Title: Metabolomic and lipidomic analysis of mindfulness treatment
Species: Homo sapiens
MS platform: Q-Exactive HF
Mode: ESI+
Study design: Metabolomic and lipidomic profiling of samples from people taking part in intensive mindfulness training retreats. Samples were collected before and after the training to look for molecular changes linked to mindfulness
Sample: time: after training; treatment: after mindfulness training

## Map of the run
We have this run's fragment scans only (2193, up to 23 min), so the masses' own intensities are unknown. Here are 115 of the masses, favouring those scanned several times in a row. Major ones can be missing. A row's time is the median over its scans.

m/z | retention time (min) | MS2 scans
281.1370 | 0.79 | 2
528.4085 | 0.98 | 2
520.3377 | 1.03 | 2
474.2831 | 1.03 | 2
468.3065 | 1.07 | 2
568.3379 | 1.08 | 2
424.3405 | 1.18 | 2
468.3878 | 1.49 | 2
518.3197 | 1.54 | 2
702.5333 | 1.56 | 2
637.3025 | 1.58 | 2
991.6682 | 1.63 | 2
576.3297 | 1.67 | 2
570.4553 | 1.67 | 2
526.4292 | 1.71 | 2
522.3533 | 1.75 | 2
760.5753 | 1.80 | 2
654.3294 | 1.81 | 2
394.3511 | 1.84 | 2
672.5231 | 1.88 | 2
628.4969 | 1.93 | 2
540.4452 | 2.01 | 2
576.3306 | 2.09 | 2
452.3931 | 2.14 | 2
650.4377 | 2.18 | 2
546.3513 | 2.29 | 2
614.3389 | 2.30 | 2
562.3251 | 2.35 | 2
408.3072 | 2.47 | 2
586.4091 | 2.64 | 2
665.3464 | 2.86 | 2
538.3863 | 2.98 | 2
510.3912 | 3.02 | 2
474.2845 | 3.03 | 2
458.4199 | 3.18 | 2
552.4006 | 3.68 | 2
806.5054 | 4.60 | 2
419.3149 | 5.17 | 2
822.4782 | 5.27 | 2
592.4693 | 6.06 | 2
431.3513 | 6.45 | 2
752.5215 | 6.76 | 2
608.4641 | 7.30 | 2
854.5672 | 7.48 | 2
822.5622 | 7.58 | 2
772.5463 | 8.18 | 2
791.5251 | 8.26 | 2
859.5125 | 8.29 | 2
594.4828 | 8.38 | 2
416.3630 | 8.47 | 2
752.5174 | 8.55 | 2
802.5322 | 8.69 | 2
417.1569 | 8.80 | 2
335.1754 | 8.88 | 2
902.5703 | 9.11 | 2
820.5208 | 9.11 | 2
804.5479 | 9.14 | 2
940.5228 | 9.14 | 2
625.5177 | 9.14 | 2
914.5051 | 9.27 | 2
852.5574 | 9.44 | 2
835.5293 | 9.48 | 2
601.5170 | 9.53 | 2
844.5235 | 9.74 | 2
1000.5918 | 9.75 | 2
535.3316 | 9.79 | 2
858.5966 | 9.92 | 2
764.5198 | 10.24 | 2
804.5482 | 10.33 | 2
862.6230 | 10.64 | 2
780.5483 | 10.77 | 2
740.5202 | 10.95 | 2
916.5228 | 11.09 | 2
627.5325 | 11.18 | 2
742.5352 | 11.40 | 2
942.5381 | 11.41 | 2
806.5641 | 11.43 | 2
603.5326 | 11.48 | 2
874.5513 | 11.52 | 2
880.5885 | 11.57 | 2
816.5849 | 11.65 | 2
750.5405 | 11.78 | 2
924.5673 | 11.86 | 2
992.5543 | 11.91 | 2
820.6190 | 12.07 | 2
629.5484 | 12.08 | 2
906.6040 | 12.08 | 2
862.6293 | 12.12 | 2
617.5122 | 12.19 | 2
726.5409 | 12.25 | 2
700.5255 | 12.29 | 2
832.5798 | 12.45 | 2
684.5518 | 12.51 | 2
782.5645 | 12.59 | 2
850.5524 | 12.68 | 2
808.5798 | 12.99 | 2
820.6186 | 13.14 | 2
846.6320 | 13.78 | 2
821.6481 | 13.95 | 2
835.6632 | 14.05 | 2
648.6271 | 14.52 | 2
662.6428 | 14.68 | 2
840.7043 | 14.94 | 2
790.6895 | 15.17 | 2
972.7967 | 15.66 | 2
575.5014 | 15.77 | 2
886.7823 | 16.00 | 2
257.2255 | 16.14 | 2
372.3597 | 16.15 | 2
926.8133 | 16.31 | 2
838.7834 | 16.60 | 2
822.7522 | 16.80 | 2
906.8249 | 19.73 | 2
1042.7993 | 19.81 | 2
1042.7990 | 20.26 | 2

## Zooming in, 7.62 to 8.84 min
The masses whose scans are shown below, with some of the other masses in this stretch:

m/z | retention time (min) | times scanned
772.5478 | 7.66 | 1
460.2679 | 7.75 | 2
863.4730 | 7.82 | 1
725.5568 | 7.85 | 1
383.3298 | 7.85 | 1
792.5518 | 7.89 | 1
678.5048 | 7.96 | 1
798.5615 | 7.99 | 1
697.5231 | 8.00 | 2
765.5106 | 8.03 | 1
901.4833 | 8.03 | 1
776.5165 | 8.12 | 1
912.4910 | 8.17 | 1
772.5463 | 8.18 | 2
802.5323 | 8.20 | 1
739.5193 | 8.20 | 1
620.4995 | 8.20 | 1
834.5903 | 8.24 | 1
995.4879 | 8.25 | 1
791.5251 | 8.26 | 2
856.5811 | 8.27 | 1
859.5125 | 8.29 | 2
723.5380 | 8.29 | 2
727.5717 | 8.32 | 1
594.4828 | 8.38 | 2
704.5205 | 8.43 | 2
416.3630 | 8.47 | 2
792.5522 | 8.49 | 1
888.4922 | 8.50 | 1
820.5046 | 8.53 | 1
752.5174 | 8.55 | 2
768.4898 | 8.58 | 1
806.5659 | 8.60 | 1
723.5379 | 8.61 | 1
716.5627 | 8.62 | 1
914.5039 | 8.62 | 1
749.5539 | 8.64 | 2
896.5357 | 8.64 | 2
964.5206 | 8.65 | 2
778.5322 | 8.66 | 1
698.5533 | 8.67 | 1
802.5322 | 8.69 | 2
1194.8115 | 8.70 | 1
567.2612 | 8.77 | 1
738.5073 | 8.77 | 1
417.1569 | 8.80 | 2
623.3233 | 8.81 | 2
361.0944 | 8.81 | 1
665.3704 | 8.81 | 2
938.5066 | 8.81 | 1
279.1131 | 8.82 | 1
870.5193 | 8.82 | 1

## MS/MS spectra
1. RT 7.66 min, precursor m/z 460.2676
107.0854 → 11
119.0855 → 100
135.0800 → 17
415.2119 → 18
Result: Tentative composition C26H38NO6+. A better scan would help confirm this. (p = 0.79).
Peak assignments:
- m/z 107.0854 C8H11+
- m/z 119.0855 C9H11+
- m/z 135.0800 C9H11O+
- m/z 415.2119 C24H31O6+ (C2H7N lost)

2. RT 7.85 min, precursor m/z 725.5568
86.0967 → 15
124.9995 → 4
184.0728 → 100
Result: Lipid SM 36:4;O2 (C41H77N2O6P, [M+H]+); chains and positions are not fixed. (p = 0.90).
Peak assignments:
- m/z 86.0967 C5H12N+
- m/z 124.9995 C2H6O4P+
- m/z 184.0728 C5H15NO4P+

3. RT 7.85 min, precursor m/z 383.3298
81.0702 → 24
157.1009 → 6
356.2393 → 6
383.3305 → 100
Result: Ion formula C27H43O+; adduct and structure open. (p = 0.92). Class: Steroids and steroid derivatives.
Peak assignments:
- m/z 81.0702 C6H9+
- m/z 157.1009 C12H13+
- m/z 383.3305 C27H43O+ precursor
Ranked candidates:
- CC(C=O)CCCC(C)C1CCC2C3C=CC4=CCCCC4(C)C3CCC12C as [M+H]+ 13%
- CC(C)CCCC(C)C1CCC2C3C(C=O)=C4C=CCCC4(C)C3CCC12C as [M+H]+ 10%
- CC(C)CCCC(C)C1CCC2C3C=CC4(OO)CC(O)CCC4(C)C3CCC12C as [M+H-2H2O]+ 8%
- CC(C)CCCC(C)C1CCC2C3CC(=O)C4=CC=CCC4(C)C3CCC12C as [M+H]+ 6%
- CC(C)CCCC(C)C1CCC2C3C=CC4CC(=O)C=CC4(C)C3CCC12C as [M+H]+ 5%
- other 58%

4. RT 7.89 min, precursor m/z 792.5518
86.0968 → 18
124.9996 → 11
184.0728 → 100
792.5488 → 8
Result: Ion formula C45H79NO8P+; adduct and structure open. (p = 0.99). Class: Glycerophospholipids.
Peak assignments:
- m/z 86.0968 C5H12N+
- m/z 124.9996 C2H6O4P+
- m/z 184.0728 C5H15NO4P+
- m/z 792.5488 C45H79NO8P+ precursor

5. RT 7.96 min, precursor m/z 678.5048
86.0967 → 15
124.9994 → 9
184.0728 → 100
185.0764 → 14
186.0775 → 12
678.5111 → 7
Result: Lipid: PC 28:0 (C36H72NO8P, [M+H]+). Only the total of carbons and double bonds is known.
Peak assignments:
- m/z 86.0967 C5H12N+
- m/z 124.9994 C2H6O4P+
- m/z 184.0728 C5H15NO4P+
- m/z 678.5111 C36H73NO8P+ precursor

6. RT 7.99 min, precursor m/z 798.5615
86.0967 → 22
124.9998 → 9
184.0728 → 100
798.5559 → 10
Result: Lipid PC 36:4;O (C44H80NO9P, [M+H]+); chains and positions are not fixed. (p = 0.97).
Peak assignments:
- m/z 86.0967 C5H12N+
- m/z 124.9998 C2H6O4P+
- m/z 184.0728 C5H15NO4P+
- m/z 798.5559 C44H81NO9P+ precursor

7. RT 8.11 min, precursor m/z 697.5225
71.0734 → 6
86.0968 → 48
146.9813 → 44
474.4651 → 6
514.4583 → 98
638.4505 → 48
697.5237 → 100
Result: Lipid SM 32:1;O2 (C37H75N2O6P, [M+Na]+); chains and positions are not fixed. (p = 0.98).
Peak assignments:
- m/z 86.0968 C5H12N+
- m/z 146.9813 C2H5NaO4P+
- m/z 474.4651 C30H61NNaO+
- m/z 514.4583 C32H61NNaO2+ (C5H14NO4P lost)
- m/z 638.4505 C34H66NNaO6P+ (C3H9N lost)
- m/z 697.5237 C37H75N2NaO6P+ precursor

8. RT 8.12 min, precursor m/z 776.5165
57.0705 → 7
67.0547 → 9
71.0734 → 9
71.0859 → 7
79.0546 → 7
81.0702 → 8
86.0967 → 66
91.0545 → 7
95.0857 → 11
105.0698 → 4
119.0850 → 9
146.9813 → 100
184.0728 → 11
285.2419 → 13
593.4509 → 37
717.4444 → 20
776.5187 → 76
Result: Ion formula C42H76NNaO8P+; adduct and structure open. (p = 0.99). Class: Glycerophospholipids.
Peak assignments:
- m/z 57.0705 C4H9+
- m/z 67.0547 C5H7+
- m/z 71.0859 C5H11+
- m/z 79.0546 C6H7+
- m/z 81.0702 C6H9+
- m/z 86.0967 C5H12N+
- m/z 91.0545 C7H7+
- m/z 95.0857 C7H11+
- m/z 105.0698 C8H9+
- m/z 119.0850 C9H11+
- m/z 146.9813 C2H5NaO4P+
- m/z 285.2419 C17H33O3+
- m/z 717.4444 C39H67NaO8P+ (C3H9N lost)
- m/z 776.5187 C42H76NNaO8P+ precursor

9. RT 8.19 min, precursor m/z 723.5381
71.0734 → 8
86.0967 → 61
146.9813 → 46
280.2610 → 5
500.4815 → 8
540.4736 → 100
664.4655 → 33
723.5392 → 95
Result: Ion formula C39H77N2NaO6P+; adduct and structure open. (p = 0.99). Class: Sphingolipids.
Peak assignments:
- m/z 86.0967 C5H12N+
- m/z 146.9813 C2H5NaO4P+
- m/z 280.2610 C16H35NNaO+
- m/z 540.4736 C34H63NNaO2+ (C5H14NO4P lost)
- m/z 664.4655 C36H68NNaO6P+ (C3H9N lost)
- m/z 723.5392 C39H77N2NaO6P+ precursor

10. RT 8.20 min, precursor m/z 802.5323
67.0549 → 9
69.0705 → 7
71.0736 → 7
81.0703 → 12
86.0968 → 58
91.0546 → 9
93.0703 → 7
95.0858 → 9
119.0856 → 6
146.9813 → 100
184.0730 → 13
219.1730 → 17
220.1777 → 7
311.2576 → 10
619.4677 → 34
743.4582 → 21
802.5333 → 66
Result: Lipid PC 36:5 (C44H78NO8P, [M+Na]+); chains and positions are not fixed. (p = 0.91).
Peak assignments:
- m/z 67.0549 C5H7+
- m/z 69.0705 C5H9+
- m/z 81.0703 C6H9+
- m/z 86.0968 C5H12N+
- m/z 91.0546 C7H7+
- m/z 93.0703 C7H9+
- m/z 95.0858 C7H11+
- m/z 119.0856 C9H11+
- m/z 146.9813 C2H5NaO4P+
- m/z 219.1730 C13H24NaO+
- m/z 311.2576 C19H35O3+
- m/z 802.5333 C44H78NNaO8P+ precursor

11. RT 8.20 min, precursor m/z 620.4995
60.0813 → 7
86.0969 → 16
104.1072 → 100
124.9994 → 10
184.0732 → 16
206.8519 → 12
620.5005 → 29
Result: Lipid LPC O-26:1 (C34H70NO6P, [M+H]+); chains and positions are not fixed. (p = 0.97).
Peak assignments:
- m/z 60.0813 C3H10N+
- m/z 86.0969 C5H12N+
- m/z 104.1072 C5H14NO+
- m/z 124.9994 C2H6O4P+
- m/z 184.0732 C5H15NO4P+
- m/z 620.5005 C34H71NO6P+ precursor

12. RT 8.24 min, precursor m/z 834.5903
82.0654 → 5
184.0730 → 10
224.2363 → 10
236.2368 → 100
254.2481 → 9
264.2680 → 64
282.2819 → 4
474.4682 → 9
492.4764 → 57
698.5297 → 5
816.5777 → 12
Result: Likely formula C44H83NO13 ([M+H]+, ion C44H84NO13+). (p = 0.96). Class: Sphingolipids.
Peak assignments:
- m/z 82.0654 C5H8N+
- m/z 236.2368 C16H30N+
- m/z 254.2481 C16H32NO+
- m/z 264.2680 C18H34N+
- m/z 474.4682 C32H60NO+
- m/z 492.4764 C32H62NO2+

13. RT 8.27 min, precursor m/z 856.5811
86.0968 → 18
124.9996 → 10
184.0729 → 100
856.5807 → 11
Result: PC 42:9, C50H82NO8P, [M+H]+; phosphatidylcholine by its class-specific fragments.
Peak assignments:
- m/z 86.0968 C5H12N+
- m/z 124.9996 C2H6O4P+
- m/z 184.0729 C5H15NO4P+
- m/z 856.5807 C50H83NO8P+ precursor

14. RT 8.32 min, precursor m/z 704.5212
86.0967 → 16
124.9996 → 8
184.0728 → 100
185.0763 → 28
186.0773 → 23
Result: [M+H]+ of PC 30:1, C38H74NO8P (rule-based lipid annotation).
Peak assignments:
- m/z 86.0967 C5H12N+
- m/z 124.9996 C2H6O4P+
- m/z 184.0728 C5H15NO4P+

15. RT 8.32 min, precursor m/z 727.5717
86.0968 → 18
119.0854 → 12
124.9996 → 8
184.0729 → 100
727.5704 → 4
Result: [M+H]+ of SM 36:3;O2, C41H79N2O6P (rule-based lipid annotation).
Peak assignments:
- m/z 86.0968 C5H12N+
- m/z 119.0854 C9H11+
- m/z 124.9996 C2H6O4P+
- m/z 184.0729 C5H15NO4P+
- m/z 727.5704 C41H80N2O6P+ precursor

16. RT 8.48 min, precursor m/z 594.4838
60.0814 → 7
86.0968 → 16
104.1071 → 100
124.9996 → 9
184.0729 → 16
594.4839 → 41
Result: Ion formula C32H69NO6P+; adduct and structure open. (p = 1.00).
Peak assignments:
- m/z 60.0814 C3H10N+
- m/z 86.0968 C5H12N+
- m/z 104.1071 C5H14NO+
- m/z 124.9996 C2H6O4P+
- m/z 184.0729 C5H15NO4P+
- m/z 594.4839 C32H69NO6P+ precursor

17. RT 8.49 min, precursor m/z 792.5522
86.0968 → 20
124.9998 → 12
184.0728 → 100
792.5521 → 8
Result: Ion formula C45H79NO8P+; adduct and structure open. (p = 0.99). Class: Glycerophospholipids.
Peak assignments:
- m/z 86.0968 C5H12N+
- m/z 124.9998 C2H6O4P+
- m/z 184.0728 C5H15NO4P+
- m/z 792.5521 C45H79NO8P+ precursor

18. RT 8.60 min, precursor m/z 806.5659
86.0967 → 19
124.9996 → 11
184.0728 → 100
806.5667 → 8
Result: Fragments are those of a phosphatidylcholine. Mass fits PC 38:6, C46H80NO8P, as [M+H]+.
Peak assignments:
- m/z 86.0967 C5H12N+
- m/z 124.9996 C2H6O4P+
- m/z 184.0728 C5H15NO4P+
- m/z 806.5667 C46H81NO8P+ precursor

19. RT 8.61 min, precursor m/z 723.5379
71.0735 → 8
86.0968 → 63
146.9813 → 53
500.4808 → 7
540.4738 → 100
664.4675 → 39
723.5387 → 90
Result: Lipid SM 34:2;O2 (C39H77N2O6P, [M+Na]+); chains and positions are not fixed. (p = 0.98).
Peak assignments:
- m/z 86.0968 C5H12N+
- m/z 146.9813 C2H5NaO4P+
- m/z 500.4808 C32H63NNaO+
- m/z 540.4738 C34H63NNaO2+ (C5H14NO4P lost)
- m/z 664.4675 C36H68NNaO6P+ (C3H9N lost)
- m/z 723.5387 C39H77N2NaO6P+ precursor

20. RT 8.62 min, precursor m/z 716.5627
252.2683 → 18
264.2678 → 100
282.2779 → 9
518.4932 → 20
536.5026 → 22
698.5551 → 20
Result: Lipid HexCer 34:1;O3 (C40H77NO9, [M+H]+), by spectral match.
Peak assignments:
- m/z 252.2683 C17H34N+
- m/z 264.2678 C18H34N+
- m/z 536.5026 C34H66NO3+ (C6H12O6 lost)

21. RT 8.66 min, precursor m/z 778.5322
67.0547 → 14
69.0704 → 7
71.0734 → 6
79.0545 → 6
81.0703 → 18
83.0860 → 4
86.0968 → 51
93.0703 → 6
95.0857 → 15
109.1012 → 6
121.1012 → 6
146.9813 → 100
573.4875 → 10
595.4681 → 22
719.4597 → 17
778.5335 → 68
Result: Ion formula C42H78NNaO8P+; adduct and structure open. (p = 0.94). Class: Glycerophospholipids.
Peak assignments:
- m/z 67.0547 C5H7+
- m/z 69.0704 C5H9+
- m/z 79.0545 C6H7+
- m/z 81.0703 C6H9+
- m/z 83.0860 C6H11+
- m/z 86.0968 C5H12N+
- m/z 93.0703 C7H9+
- m/z 95.0857 C7H11+
- m/z 109.1012 C8H13+
- m/z 121.1012 C9H13+
- m/z 146.9813 C2H5NaO4P+
- m/z 719.4597 C39H69NaO8P+ (C3H9N lost)
- m/z 778.5335 C42H78NNaO8P+ precursor

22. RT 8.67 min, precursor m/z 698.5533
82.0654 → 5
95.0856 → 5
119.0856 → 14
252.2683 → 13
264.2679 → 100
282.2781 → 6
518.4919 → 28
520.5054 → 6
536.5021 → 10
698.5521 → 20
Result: Appears at about the same time as scan 20, and the two masses fit one molecule, C40H77NO9, as [M+H]+ there and [M+H-H2O]+ here. Going by this scan only: hexosylceramide; HexCer 18:1;O2/16:1; C40H75NO8; [M+H]+.
Peak assignments:
- m/z 82.0654 C5H8N+
- m/z 95.0856 C7H11+
- m/z 119.0856 C9H11+
- m/z 252.2683 C17H34N+
- m/z 264.2679 C18H34N+
- m/z 518.4919 C34H64NO2+ (C6H12O6 lost)
- m/z 536.5021 C34H66NO3+ (C6H10O5 lost)
- m/z 698.5521 C40H76NO8+ precursor

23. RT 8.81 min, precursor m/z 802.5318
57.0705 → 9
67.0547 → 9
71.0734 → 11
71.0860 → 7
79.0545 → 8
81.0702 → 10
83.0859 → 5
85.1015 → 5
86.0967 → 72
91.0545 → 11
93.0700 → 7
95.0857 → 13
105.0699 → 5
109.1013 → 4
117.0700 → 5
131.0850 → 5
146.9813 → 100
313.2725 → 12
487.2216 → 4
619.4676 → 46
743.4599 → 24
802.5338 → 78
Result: Ion formula C44H78NNaO8P+; adduct and structure open. (p = 0.94). Class: Glycerophospholipids.
Peak assignments:
- m/z 57.0705 C4H9+
- m/z 67.0547 C5H7+
- m/z 71.0860 C5H11+
- m/z 79.0545 C6H7+
- m/z 81.0702 C6H9+
- m/z 83.0859 C6H11+
- m/z 85.1015 C6H13+
- m/z 86.0967 C5H12N+
- m/z 91.0545 C7H7+
- m/z 93.0700 C7H9+
- m/z 95.0857 C7H11+
- m/z 105.0699 C8H9+
- m/z 109.1013 C8H13+
- m/z 117.0700 C9H9+
- m/z 131.0850 C10H11+
- m/z 146.9813 C2H5NaO4P+
- m/z 487.2216 C25H37NaO6P+
- m/z 743.4599 C41H69NaO8P+ (C3H9N lost)
- m/z 802.5338 C44H78NNaO8P+ precursor

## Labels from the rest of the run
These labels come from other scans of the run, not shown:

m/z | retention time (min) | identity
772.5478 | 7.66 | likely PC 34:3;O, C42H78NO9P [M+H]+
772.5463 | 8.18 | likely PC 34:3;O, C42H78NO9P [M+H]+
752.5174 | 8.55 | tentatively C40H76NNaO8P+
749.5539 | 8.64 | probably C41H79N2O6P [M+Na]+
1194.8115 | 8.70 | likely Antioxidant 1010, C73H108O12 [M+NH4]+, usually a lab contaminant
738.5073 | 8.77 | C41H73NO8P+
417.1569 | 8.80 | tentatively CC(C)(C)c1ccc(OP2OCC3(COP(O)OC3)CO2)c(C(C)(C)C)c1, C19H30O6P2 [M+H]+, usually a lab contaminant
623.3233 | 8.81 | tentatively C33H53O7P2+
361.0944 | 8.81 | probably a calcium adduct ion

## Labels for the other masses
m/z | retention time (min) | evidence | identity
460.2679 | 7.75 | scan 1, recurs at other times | tentatively C26H38NO6+ (perhaps background, or a peak's tail)
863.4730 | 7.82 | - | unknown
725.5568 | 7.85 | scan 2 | SM 36:4;O2, C41H77N2O6P [M+H]+
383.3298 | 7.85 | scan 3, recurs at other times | C27H43O+ (perhaps background, or a peak's tail)
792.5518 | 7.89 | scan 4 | C45H79NO8P+
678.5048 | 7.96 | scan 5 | PC 28:0, C36H72NO8P [M+H]+
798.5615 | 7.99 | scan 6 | PC 36:4;O, C44H80NO9P [M+H]+
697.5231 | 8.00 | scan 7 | SM 32:1;O2, C37H75N2O6P [M+Na]+
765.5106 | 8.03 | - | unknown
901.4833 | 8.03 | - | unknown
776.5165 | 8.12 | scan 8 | C42H76NNaO8P+
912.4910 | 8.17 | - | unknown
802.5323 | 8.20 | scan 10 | PC 36:5, C44H78NO8P [M+Na]+
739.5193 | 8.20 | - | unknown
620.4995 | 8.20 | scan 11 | LPC O-26:1, C34H70NO6P [M+H]+
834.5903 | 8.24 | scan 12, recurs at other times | probably C44H83NO13 [M+H]+ (perhaps background, or a peak's tail)
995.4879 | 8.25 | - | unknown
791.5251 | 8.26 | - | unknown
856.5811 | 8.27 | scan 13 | PC 42:9, C50H82NO8P [M+H]+
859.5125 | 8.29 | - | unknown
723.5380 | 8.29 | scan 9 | C39H77N2NaO6P+
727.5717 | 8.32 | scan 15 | SM 36:3;O2, C41H79N2O6P [M+H]+
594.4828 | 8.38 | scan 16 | C32H69NO6P+
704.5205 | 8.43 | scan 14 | PC 30:1, C38H74NO8P [M+H]+
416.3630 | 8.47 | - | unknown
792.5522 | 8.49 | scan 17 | C45H79NO8P+
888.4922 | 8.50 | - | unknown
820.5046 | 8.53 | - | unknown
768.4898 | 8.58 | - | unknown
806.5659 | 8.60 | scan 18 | PC 38:6, C46H80NO8P [M+H]+
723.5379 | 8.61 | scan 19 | SM 34:2;O2, C39H77N2O6P [M+Na]+
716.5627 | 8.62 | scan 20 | putatively HexCer 34:1;O3, C40H77NO9 [M+H]+
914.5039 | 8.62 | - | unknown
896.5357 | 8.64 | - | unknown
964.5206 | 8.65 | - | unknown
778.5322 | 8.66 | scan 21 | C42H78NNaO8P+
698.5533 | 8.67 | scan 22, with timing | HexCer 18:1;O2/16:1, C40H75NO8 [M+H]+, though it may just be [M+H-H2O]+ of the molecule that gives 716.5627 (putatively HexCer 34:1;O3)
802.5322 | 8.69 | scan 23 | C44H78NNaO8P+
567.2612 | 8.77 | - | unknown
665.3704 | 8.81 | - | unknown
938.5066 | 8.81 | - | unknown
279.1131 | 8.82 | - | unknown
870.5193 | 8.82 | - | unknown